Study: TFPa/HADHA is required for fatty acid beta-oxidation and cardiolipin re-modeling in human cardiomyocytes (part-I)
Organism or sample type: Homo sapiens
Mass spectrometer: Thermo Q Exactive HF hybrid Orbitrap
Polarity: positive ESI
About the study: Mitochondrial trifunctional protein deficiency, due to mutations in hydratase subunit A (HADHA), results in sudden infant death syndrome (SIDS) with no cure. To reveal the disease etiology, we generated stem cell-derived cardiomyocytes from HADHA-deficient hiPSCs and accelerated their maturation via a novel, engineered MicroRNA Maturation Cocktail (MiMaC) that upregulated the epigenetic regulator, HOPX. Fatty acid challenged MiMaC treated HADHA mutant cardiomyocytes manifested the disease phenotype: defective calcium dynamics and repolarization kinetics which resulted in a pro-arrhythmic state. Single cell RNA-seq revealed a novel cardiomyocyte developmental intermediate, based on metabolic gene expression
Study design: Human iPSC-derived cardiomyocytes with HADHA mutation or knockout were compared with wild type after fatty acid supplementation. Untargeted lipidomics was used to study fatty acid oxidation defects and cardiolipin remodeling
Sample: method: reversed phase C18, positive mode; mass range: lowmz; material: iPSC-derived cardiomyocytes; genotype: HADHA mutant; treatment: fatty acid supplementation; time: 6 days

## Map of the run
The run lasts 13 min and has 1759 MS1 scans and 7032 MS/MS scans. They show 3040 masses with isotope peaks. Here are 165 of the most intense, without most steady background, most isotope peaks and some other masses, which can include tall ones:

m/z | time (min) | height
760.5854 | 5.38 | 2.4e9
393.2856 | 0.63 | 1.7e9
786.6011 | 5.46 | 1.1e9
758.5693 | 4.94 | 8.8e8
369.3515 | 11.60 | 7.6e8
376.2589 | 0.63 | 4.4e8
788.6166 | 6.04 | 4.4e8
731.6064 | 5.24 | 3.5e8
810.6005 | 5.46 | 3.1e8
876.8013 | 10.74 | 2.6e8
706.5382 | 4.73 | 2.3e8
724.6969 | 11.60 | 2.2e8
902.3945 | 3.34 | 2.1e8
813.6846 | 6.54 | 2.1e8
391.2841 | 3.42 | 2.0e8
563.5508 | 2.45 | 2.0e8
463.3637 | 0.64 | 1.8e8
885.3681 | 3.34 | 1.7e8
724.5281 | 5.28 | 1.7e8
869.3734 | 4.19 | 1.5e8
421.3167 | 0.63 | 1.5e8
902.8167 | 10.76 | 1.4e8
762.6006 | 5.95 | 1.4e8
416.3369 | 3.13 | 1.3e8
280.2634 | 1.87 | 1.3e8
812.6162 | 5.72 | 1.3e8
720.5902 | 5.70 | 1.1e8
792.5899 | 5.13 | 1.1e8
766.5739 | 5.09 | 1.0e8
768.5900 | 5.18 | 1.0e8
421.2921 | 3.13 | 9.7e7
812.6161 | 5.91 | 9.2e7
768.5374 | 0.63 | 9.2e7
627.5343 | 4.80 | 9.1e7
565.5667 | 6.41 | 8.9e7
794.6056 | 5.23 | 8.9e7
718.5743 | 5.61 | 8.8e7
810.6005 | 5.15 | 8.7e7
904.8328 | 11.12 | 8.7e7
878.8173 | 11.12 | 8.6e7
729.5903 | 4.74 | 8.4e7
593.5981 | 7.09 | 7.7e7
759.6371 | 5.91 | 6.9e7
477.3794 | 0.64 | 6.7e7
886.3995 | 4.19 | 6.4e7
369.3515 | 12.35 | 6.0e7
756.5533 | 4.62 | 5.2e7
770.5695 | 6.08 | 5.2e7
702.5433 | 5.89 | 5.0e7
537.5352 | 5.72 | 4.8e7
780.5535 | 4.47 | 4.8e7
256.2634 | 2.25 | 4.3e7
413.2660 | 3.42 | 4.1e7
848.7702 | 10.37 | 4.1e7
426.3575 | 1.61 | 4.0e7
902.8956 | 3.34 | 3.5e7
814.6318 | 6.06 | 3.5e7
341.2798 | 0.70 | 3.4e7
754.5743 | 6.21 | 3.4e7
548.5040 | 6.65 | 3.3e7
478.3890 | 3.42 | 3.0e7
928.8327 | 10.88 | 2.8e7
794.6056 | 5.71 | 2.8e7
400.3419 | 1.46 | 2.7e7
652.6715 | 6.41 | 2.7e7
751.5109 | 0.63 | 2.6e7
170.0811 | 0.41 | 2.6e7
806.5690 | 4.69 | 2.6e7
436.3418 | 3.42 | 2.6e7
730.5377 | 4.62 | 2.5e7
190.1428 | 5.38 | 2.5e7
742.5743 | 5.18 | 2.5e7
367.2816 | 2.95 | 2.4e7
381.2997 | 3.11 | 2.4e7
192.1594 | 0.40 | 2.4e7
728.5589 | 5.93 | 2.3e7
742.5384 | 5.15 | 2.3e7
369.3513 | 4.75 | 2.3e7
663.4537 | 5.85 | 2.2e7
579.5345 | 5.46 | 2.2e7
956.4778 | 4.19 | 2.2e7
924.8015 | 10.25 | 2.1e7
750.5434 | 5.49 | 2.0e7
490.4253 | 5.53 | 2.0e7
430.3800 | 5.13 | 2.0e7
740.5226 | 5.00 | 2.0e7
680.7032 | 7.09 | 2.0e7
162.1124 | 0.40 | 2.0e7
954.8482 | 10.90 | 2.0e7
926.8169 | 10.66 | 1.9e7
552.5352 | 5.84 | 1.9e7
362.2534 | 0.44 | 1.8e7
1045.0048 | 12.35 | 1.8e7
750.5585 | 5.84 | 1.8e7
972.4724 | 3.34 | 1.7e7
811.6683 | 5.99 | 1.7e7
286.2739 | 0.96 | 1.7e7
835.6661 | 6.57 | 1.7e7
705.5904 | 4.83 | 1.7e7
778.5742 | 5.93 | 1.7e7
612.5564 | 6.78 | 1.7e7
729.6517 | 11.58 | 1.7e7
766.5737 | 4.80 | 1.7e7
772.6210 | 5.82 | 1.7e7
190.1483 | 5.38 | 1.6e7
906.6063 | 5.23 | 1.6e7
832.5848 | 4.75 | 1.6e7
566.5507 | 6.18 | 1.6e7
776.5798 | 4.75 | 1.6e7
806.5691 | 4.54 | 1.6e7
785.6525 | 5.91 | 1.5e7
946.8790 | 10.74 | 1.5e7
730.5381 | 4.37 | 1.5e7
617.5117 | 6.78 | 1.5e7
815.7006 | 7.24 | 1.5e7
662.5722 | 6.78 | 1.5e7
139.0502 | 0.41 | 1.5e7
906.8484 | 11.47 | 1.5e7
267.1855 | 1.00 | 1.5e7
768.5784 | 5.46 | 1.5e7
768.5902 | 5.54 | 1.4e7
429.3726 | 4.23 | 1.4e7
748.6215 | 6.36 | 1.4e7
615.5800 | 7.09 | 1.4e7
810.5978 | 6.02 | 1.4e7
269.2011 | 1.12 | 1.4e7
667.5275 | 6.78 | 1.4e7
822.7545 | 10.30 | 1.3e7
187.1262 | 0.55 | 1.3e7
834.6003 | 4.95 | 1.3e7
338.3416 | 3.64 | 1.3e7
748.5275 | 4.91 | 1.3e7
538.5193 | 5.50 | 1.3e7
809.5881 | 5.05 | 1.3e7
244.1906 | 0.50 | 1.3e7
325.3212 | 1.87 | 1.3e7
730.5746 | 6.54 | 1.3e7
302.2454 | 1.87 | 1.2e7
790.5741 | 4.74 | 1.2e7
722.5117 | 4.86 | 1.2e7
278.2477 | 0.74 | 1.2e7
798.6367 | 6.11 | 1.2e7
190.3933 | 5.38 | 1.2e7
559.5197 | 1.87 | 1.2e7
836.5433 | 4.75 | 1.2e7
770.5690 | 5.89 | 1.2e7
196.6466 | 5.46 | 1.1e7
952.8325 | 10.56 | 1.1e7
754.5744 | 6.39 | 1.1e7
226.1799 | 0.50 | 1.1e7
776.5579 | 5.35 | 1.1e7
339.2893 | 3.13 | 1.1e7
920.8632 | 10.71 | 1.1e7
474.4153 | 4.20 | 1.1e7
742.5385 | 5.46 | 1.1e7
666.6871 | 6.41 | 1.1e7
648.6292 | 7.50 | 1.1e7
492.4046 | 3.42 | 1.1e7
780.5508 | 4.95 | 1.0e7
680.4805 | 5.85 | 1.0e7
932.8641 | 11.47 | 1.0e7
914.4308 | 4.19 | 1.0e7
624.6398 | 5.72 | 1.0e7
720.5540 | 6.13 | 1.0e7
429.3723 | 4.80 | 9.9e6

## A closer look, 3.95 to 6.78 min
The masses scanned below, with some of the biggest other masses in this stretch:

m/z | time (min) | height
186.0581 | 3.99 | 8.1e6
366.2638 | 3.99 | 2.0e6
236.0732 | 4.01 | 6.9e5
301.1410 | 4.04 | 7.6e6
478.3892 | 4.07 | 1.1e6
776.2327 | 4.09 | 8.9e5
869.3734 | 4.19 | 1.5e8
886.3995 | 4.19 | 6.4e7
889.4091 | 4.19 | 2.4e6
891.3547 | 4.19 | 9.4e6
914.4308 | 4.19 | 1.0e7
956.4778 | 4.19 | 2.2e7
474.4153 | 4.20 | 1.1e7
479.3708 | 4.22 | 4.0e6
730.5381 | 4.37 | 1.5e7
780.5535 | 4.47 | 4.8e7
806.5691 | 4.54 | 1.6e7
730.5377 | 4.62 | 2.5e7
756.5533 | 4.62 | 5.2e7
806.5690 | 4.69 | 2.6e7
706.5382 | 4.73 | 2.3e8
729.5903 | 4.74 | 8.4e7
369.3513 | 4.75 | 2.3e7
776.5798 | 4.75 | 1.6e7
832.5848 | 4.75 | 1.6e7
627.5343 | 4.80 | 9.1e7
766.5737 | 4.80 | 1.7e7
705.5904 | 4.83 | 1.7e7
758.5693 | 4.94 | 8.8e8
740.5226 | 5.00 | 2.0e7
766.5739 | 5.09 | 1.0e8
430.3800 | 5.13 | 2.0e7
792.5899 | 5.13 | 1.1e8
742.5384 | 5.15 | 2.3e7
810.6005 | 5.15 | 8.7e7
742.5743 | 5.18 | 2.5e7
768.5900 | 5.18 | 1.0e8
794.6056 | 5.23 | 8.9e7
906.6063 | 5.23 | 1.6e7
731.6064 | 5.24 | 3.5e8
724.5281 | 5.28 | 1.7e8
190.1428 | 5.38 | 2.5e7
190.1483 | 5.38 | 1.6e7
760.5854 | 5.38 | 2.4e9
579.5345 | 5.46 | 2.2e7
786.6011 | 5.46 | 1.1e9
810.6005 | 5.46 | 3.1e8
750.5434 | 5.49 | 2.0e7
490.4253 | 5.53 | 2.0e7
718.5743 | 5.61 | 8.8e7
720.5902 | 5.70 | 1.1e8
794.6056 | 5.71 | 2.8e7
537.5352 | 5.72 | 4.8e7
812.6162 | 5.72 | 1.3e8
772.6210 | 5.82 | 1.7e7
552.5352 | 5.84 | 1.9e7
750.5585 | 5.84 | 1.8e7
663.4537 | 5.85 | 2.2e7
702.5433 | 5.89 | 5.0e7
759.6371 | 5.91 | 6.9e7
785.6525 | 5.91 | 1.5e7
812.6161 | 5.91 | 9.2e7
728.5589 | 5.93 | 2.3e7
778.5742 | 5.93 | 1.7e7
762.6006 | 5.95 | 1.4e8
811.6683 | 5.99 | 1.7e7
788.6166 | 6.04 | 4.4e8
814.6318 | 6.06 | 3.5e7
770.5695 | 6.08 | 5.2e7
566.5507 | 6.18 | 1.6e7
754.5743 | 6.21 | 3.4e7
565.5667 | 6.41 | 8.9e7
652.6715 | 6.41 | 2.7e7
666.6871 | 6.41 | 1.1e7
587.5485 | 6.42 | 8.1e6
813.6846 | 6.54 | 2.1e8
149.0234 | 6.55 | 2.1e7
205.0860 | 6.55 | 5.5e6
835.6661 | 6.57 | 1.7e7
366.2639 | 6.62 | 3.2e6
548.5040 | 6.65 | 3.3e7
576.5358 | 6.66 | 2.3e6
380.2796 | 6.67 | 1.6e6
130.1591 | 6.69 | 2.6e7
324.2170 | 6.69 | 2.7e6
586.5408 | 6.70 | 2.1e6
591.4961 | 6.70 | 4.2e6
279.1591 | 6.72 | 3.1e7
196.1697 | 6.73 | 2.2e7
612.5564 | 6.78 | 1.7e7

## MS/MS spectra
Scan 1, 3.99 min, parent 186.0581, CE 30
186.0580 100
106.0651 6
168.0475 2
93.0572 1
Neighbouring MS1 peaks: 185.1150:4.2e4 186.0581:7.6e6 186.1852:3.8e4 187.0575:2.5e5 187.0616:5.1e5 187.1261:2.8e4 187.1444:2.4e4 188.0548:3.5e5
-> Best ion formula, uncertain: C8H12NO2S+. This spectrum alone may not be enough to confirm it. Confidence 0.82.
Peaks:
- 93.0572 C6H7N+•
- 106.0651 C7H8N+ (CH4O2S lost)
- 168.0475 C8H10NOS+ (H2O lost)
- 186.0580 C8H12NO2S+ (precursor)

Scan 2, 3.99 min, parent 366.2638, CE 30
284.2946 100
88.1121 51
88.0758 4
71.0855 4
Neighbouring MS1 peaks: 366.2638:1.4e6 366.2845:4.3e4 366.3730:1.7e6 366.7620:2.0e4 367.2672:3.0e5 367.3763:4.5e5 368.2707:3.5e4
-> Best ion formula, uncertain: C21H36NO4+. This scan alone may not settle the call. The spectrum may be mixed.

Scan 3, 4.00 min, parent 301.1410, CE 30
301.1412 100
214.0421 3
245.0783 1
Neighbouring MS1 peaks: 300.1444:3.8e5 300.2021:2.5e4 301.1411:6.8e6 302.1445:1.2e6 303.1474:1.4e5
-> Composition C16H22NaO4+; not identified further. Another ion of the same compound would help confirm this.

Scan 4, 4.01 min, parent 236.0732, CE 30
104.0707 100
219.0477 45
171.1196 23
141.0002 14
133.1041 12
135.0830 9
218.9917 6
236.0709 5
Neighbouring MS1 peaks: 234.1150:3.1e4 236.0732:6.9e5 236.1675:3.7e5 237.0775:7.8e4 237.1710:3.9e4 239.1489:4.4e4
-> Precursor loses NH3 to 219.0477. Fragments with one fitting formula: 104.0707 C4H10NO2+. Formula: undetermined. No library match.

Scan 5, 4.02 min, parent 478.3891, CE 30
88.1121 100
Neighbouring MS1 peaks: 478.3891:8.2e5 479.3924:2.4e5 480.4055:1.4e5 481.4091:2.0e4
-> Composition C29H52NO4+; not identified further. Confidence 0.93. Class: Steroids and steroid derivatives.
Peaks:
- 88.1121 C5H14N+

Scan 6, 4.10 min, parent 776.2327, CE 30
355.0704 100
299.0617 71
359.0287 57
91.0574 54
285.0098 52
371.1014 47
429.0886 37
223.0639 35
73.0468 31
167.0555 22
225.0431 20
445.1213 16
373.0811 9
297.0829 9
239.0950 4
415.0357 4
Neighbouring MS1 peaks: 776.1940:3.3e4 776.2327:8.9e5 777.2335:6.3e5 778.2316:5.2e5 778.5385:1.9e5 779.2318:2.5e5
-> Likely siloxane background ion. Confidence 0.95.

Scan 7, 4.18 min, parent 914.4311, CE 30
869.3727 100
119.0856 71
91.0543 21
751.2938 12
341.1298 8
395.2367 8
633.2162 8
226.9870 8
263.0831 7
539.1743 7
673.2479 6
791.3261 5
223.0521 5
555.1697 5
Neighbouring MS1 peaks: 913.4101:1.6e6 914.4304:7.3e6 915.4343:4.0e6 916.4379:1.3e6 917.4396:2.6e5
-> Precursor loses C2H7N to 869.3727. Fragments with one fitting formula: 119.0856 C9H11+, 91.0543 C7H7+. Formula: undetermined. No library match.

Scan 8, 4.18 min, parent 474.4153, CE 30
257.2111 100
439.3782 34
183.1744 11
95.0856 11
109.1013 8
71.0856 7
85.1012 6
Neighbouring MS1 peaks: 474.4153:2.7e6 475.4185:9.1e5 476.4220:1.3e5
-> diacylglycerol; DG 12:0_12:0; C27H52O5; [M+NH4]+.
Peaks:
- 71.0856 C5H11+
- 85.1012 C6H13+
- 95.0856 C7H11+
- 109.1013 C8H13+
- 183.1744 C12H23O+
- 257.2111 C15H29O3+
- 439.3782 C27H51O4+ (H2O + NH3 lost)

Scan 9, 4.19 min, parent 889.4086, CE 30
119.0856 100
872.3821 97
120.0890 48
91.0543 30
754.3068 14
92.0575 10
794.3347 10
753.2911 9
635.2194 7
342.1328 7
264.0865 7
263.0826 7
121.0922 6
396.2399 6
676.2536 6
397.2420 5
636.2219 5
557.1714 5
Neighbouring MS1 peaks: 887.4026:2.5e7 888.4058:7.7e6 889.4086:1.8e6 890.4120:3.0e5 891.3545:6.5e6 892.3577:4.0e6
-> Precursor loses NH3 to 872.3821. Fragments with one fitting formula: 119.0856 C9H11+, 91.0543 C7H7+. Formula: undetermined. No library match.

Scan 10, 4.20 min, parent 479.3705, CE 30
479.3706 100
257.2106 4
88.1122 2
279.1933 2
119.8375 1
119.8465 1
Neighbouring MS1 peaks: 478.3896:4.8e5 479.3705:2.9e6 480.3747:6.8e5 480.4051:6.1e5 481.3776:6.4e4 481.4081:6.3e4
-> Appears at about the same time as scan 8, and together they fit one molecule, C27H52O5, as [M+NH4]+ there and [M+Na]+ here. That would make the ion C27H52NaO5+.
Peaks:
- 257.2106 C15H29O3+
- 279.1933 C15H28NaO3+
- 479.3706 C27H52NaO5+ (precursor)

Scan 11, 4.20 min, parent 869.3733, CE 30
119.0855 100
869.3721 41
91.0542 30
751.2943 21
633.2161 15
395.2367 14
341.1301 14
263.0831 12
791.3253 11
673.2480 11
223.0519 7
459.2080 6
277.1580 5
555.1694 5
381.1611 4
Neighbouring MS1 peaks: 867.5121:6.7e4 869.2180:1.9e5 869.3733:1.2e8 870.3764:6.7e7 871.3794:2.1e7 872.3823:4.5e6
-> Likely formula C53H58O7P2 ([M+H]+, ion C53H59O7P2+). Confidence 0.79.
Structure candidates for C53H58O7P2 [M+H]+, most likely first:
- 0.15 CC(C)(c1ccccc1)c1ccc(OP2OCC3(CO2)COP(=O)(Oc2ccc(C(C)(C)c4ccccc4)cc2C(C)(C)c2ccccc2)OC3)c(C(C)(C)c2ccccc2)c1 (in silico)
- 0.85 none of these
Peaks:
- 91.0542 C7H7+
- 119.0855 C9H11+
- 223.0519 C11H12O3P+
- 263.0831 C14H16O3P+
- 277.1580 C20H21O+
- 341.1301 C20H22O3P+
- 381.1611 C23H26O3P+
- 395.2367 C29H31O+
- 459.2080 C29H32O3P+
- 555.1694 C29H33O7P2+
- 633.2161 C35H39O7P2+
- 673.2480 C38H43O7P2+
- 751.2943 C44H49O7P2+
- 791.3253 C47H53O7P2+ (C6H6 lost)
- 869.3721 C53H59O7P2+ (precursor)

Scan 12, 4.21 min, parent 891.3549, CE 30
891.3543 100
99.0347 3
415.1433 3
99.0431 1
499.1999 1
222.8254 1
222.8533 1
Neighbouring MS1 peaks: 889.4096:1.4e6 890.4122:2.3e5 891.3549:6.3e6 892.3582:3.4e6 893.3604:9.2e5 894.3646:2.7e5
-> Appears at about the same time as scan 11, and together they fit one molecule, C53H58O7P2, as [M+H]+ there and [M+Na]+ here. The ion is then C53H58NaO7P2+.
Peaks:
- 99.0431 C5H7O2+
- 891.3543 C53H58NaO7P2+ (precursor)

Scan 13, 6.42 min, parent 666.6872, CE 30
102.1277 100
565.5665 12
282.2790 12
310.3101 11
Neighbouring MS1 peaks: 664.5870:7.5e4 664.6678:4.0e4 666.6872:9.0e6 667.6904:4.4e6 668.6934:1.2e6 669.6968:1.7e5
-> Ranked ion formulas (unconfirmed): C42H88N3O2+ 0.79. Under C42H88N3O2+: fragments: 565.5665 C36H73N2O2+, 310.3101 C20H40NO+, 282.2790 C18H36NO+, 102.1277 C6H16N+. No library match.

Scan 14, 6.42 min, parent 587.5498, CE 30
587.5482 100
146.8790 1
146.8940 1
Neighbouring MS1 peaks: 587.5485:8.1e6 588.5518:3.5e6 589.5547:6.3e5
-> Composition C36H72N2NaO2+; not identified further. Another ion of the same compound would help confirm this.

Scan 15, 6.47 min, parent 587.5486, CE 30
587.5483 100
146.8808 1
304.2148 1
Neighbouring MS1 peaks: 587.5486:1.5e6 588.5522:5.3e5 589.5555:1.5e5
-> Composition C36H72N2NaO2+; not identified further. Another ion of the same compound would help confirm this.

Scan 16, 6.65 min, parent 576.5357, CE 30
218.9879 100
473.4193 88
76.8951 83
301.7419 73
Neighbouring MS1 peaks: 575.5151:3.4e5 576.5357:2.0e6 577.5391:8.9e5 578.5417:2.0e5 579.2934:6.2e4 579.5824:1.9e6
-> Likely inorganic or metal-containing ion. Confidence 0.65.

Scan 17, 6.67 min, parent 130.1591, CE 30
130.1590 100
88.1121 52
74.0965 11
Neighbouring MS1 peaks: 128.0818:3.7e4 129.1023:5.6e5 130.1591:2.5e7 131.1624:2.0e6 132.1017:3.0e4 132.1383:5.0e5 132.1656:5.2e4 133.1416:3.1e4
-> Composition C8H20N+; not identified further. Confidence 1.00. Class: Organonitrogen compounds.
Peaks:
- 74.0965 C4H12N+ (C4H8 lost)
- 88.1121 C5H14N+ (C3H6 lost)
- 130.1590 C8H20N+ (precursor)

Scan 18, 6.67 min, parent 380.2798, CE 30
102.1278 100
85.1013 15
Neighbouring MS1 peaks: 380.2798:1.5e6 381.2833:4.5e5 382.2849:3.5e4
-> Best ion formula, uncertain: C22H38NO4+. Confidence 0.74.
Peaks:
- 85.1013 C6H13+
- 102.1278 C6H16N+

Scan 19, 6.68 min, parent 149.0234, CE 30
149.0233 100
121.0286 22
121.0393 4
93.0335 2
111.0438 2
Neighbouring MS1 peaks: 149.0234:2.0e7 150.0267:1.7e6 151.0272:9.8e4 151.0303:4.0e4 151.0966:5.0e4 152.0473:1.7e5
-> Composition C8H5O3+; not identified further. Confidence 1.00.
Peaks:
- 93.0335 C6H5O+ (C2O2 lost)
- 121.0286 C7H5O2+ (CO lost)
- 149.0233 C8H5O3+ (precursor)

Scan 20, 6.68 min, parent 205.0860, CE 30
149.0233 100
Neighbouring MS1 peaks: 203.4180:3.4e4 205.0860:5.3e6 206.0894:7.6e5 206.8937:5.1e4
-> Composition C12H13O3+; not identified further. Confidence 0.99.
Peaks:
- 149.0233 C8H5O3+ (C4H8 lost)

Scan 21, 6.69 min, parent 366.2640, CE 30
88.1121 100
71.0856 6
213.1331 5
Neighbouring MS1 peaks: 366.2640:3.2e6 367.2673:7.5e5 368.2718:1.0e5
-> Composition C21H36NO4+; not identified further. Confidence 0.92.
Peaks:
- 71.0856 C5H11+
- 88.1121 C5H14N+

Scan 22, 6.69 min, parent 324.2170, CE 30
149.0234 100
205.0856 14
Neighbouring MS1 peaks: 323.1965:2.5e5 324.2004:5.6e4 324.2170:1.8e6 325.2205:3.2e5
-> Composition C18H30NO4+; not identified further. Confidence 0.96. Class: Benzene and substituted derivatives.
Peaks:
- 149.0234 C8H5O3+

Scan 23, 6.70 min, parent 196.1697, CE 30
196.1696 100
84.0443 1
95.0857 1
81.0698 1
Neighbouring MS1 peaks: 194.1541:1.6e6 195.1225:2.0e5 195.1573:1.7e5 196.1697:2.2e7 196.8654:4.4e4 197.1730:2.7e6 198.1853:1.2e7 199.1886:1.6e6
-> Composition C12H22NO+; not identified further. Confidence 1.00.
Peaks:
- 81.0698 C6H9+
- 84.0443 C4H6NO+
- 95.0857 C7H11+
- 196.1696 C12H22NO+ (precursor)

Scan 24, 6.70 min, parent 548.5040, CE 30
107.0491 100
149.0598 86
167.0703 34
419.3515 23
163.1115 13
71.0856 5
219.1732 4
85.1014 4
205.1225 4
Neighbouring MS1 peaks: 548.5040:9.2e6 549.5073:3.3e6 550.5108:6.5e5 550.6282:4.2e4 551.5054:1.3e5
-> Composition C35H66NO3+; not identified further. Confidence 0.99. Class: Fatty Acyls.
Peaks:
- 71.0856 C5H11+
- 85.1014 C6H13+
- 107.0491 C7H7O+
- 149.0598 C9H9O2+
- 163.1115 C11H15O+
- 167.0703 C9H11O3+
- 205.1225 C13H17O2+
- 419.3515 C27H47O3+

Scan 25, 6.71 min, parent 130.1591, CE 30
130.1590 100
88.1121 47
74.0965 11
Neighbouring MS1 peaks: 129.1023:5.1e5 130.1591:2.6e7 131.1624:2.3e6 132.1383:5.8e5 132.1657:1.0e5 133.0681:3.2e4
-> Composition C8H20N+; not identified further. Confidence 1.00. Class: Organonitrogen compounds.
Peaks:
- 74.0965 C4H12N+ (C4H8 lost)
- 88.1121 C5H14N+ (C3H6 lost)
- 130.1590 C8H20N+ (precursor)

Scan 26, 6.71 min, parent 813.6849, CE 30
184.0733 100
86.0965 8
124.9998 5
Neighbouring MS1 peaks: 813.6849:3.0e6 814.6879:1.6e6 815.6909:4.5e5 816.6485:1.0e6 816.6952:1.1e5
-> [M+H]+ of SM 42:2;O2, C47H93N2O6P. Confidence 0.98.
Peaks:
- 86.0965 C5H12N+
- 124.9998 C2H6O4P+
- 184.0733 C5H15NO4P+

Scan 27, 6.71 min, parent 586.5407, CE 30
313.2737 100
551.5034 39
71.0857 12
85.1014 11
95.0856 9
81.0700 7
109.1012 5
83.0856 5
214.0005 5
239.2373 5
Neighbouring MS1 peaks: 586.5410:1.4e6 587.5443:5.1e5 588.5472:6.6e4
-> DG 16:0_16:0, C35H68O5, [M+NH4]+; diacylglycerol by its class-specific fragments.
Peaks:
- 71.0857 C5H11+
- 81.0700 C6H9+
- 83.0856 C6H11+
- 85.1014 C6H13+
- 95.0856 C7H11+
- 109.1012 C8H13+
- 239.2373 C16H31O+
- 313.2737 C19H37O3+
- 551.5034 C35H67O4+ (H2O + NH3 lost)

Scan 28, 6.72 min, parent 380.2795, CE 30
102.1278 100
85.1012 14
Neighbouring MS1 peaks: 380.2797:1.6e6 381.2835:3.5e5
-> Composition C22H38NO4+; not identified further. Confidence 0.93.
Peaks:
- 85.1012 C6H13+
- 102.1278 C6H16N+

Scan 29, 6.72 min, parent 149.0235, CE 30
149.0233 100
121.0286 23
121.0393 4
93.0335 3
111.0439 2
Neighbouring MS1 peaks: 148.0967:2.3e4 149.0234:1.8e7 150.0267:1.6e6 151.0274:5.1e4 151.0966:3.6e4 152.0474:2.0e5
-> Composition C8H5O3+; not identified further. Confidence 1.00.
Peaks:
- 93.0335 C6H5O+ (C2O2 lost)
- 121.0286 C7H5O2+ (CO lost)
- 149.0233 C8H5O3+ (precursor)

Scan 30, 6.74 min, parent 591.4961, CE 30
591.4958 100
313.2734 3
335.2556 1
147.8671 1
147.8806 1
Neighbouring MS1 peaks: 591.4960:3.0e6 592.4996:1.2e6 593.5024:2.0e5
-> Appears at about the same time as scan 27, and the two masses fit one molecule, C35H68O5, as [M+NH4]+ there and [M+Na]+ here. So this ion is probably C35H68NaO5+.
Peaks:
- 313.2734 C19H37O3+
- 335.2556 C19H36NaO3+
- 591.4958 C35H68NaO5+ (precursor)

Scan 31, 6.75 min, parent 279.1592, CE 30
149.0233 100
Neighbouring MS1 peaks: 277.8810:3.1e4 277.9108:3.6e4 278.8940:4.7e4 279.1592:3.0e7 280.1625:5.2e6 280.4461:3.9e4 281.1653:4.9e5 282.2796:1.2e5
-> Tentatively Dibutyl phthalate, CCCCOC(=O)c1ccccc1C(=O)OCCCC or a related isomer (C16H22O4, [M+H]+). Confidence 0.62. Class: Benzene and substituted derivatives.
Structure candidates for C16H22O4 [M+H]+, most likely first:
- 0.44 Dibutyl phthalate, CCCCOC(=O)c1ccccc1C(=O)OCCCC
- 0.06 Diisobutyl phthalate, CC(C)COC(=O)c1ccccc1C(=O)OCC(C)C
- 0.05 Octyl hydrogen phthalate, CCCCCCCCOC(=O)c1ccccc1C(=O)O
- 0.45 none of these
Peaks:
- 149.0233 C8H5O3+

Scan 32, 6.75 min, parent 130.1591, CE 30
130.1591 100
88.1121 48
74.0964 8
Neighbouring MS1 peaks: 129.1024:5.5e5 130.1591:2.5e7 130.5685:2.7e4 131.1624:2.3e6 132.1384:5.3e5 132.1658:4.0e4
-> Composition C8H20N+; not identified further. Confidence 1.00. Class: Organonitrogen compounds.
Peaks:
- 74.0964 C4H12N+ (C4H8 lost)
- 88.1121 C5H14N+ (C3H6 lost)
- 130.1591 C8H20N+ (precursor)

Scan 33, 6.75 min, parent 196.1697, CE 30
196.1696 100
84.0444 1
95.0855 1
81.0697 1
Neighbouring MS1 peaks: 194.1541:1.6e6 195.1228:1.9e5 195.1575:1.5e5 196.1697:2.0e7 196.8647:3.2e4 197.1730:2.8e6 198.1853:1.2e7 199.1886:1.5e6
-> Composition C12H22NO+; not identified further. Confidence 1.00.
Peaks:
- 81.0697 C6H9+
- 84.0444 C4H6NO+
- 95.0855 C7H11+
- 196.1696 C12H22NO+ (precursor)

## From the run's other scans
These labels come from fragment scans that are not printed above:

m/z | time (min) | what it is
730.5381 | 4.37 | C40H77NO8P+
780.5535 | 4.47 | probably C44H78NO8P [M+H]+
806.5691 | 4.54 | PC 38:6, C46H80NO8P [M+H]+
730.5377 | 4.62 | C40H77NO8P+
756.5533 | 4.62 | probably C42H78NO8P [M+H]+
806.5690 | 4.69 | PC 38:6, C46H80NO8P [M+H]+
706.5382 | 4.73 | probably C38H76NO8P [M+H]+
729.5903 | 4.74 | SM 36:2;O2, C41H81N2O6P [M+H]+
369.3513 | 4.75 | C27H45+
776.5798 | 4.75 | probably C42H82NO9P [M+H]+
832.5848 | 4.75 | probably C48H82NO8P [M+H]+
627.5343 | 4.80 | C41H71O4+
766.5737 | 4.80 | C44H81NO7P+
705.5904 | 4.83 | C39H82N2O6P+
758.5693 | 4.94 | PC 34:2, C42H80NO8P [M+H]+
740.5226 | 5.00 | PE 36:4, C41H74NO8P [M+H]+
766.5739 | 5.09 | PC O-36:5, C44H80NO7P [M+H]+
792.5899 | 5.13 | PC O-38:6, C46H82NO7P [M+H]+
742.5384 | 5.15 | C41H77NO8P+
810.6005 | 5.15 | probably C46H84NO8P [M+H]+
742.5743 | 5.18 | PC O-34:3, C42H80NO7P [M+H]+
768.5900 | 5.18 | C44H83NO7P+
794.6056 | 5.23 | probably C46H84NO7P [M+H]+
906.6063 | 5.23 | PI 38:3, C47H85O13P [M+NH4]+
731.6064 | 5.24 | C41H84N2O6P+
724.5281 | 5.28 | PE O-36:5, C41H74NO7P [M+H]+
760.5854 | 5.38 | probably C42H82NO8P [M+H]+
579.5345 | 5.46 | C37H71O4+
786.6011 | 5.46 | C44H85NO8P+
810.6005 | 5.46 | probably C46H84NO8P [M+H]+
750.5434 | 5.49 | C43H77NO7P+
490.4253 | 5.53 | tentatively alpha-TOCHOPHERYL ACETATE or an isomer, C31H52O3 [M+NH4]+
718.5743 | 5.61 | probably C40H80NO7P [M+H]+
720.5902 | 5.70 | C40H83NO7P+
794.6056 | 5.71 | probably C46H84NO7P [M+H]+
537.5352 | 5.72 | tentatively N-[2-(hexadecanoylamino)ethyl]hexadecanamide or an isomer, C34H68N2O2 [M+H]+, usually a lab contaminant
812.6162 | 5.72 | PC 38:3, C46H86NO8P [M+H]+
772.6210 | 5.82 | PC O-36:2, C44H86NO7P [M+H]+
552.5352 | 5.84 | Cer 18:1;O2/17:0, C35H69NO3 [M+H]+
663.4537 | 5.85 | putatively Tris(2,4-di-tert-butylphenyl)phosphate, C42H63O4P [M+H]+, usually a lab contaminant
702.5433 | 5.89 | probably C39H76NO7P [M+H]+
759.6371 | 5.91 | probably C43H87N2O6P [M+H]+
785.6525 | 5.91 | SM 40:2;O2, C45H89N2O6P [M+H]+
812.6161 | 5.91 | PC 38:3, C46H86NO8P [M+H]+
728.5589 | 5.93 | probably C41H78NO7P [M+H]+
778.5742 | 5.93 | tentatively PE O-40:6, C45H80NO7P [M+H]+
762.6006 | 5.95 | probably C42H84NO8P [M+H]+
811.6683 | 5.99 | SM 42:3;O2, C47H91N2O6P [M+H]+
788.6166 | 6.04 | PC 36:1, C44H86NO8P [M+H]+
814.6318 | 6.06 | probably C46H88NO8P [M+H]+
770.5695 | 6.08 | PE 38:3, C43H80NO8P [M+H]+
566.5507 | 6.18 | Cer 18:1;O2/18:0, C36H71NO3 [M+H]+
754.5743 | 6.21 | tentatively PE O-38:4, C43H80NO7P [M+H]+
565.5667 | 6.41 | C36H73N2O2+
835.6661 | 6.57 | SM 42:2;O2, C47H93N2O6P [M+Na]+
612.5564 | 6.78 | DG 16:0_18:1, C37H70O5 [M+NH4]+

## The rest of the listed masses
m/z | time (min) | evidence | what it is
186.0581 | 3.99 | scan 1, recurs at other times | tentatively C8H12NO2S+ (perhaps background, or a peak's tail)
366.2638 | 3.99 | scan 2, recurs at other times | tentatively C21H36NO4+ (the spectrum may be mixed) (perhaps background, or a peak's tail)
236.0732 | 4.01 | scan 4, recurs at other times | unknown (perhaps background, or a peak's tail)
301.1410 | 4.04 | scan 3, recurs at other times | probably C16H22NaO4+ (perhaps background, or a peak's tail)
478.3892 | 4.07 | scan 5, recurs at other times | C29H52NO4+ (perhaps background, or a peak's tail)
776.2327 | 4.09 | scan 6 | probably a siloxane background ion
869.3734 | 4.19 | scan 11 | probably C53H58O7P2 [M+H]+
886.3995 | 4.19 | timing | probably [M+NH4]+ of the molecule that gives 869.3734 (C53H58O7P2)
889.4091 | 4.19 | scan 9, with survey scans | probably an isotope peak of 886.3995
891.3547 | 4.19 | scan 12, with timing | probably [M+Na]+ of the molecule that gives 869.3734 (C53H58O7P2)
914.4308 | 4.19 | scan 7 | unknown
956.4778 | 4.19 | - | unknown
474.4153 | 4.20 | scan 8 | DG 12:0_12:0, C27H52O5 [M+NH4]+
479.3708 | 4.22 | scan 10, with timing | probably [M+Na]+ of the molecule that gives 474.4153 (DG 12:0_12:0)
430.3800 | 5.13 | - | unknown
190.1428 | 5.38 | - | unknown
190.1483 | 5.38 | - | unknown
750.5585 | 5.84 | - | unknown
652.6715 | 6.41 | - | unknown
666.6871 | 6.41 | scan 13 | unknown
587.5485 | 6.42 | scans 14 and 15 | probably C36H72N2NaO2+
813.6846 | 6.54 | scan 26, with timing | probably [M+H]+ of the molecule that gives 835.6661 (SM 42:2;O2)
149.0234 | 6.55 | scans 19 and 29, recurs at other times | C8H5O3+ (perhaps background, or a peak's tail)
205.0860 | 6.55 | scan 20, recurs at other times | C12H13O3+ (perhaps background, or a peak's tail)
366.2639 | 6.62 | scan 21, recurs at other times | C21H36NO4+ (perhaps background, or a peak's tail)
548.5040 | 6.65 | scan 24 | C35H66NO3+
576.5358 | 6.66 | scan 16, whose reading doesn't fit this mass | unknown
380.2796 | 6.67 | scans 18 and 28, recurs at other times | tentatively C22H38NO4+ (perhaps background, or a peak's tail)
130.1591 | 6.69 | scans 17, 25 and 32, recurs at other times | C8H20N+ (perhaps background, or a peak's tail)
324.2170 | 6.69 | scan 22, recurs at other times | C18H30NO4+ (perhaps background, or a peak's tail)
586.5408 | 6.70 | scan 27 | DG 16:0_16:0, C35H68O5 [M+NH4]+
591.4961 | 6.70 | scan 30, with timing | probably [M+Na]+ of the molecule that gives 586.5408 (DG 16:0_16:0)
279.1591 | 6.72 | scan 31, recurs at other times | tentatively Dibutyl phthalate or an isomer, C16H22O4 [M+H]+, usually a lab contaminant (perhaps background, or a peak's tail)
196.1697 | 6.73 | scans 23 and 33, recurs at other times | C12H22NO+ (perhaps background, or a peak's tail)

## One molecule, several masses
- At 4.19 min, 3 masses probably come from one molecule, C53H58O7P2: 869.3734 [M+H]+, 891.3547 [M+Na]+ and 886.3995 [M+NH4]+.
- At 4.20 min, 2 masses probably come from one molecule, DG 12:0_12:0 (C27H52O5): 474.4153 [M+NH4]+ and 479.3708 [M+Na]+.
- At 6.57 min, 2 masses probably come from one molecule, SM 42:2;O2 (C47H93N2O6P): 835.6661 [M+Na]+ and 813.6846 [M+H]+.
- At 6.70 min, 2 masses probably come from one molecule, DG 16:0_16:0 (C35H68O5): 586.5408 [M+NH4]+ and 591.4961 [M+Na]+.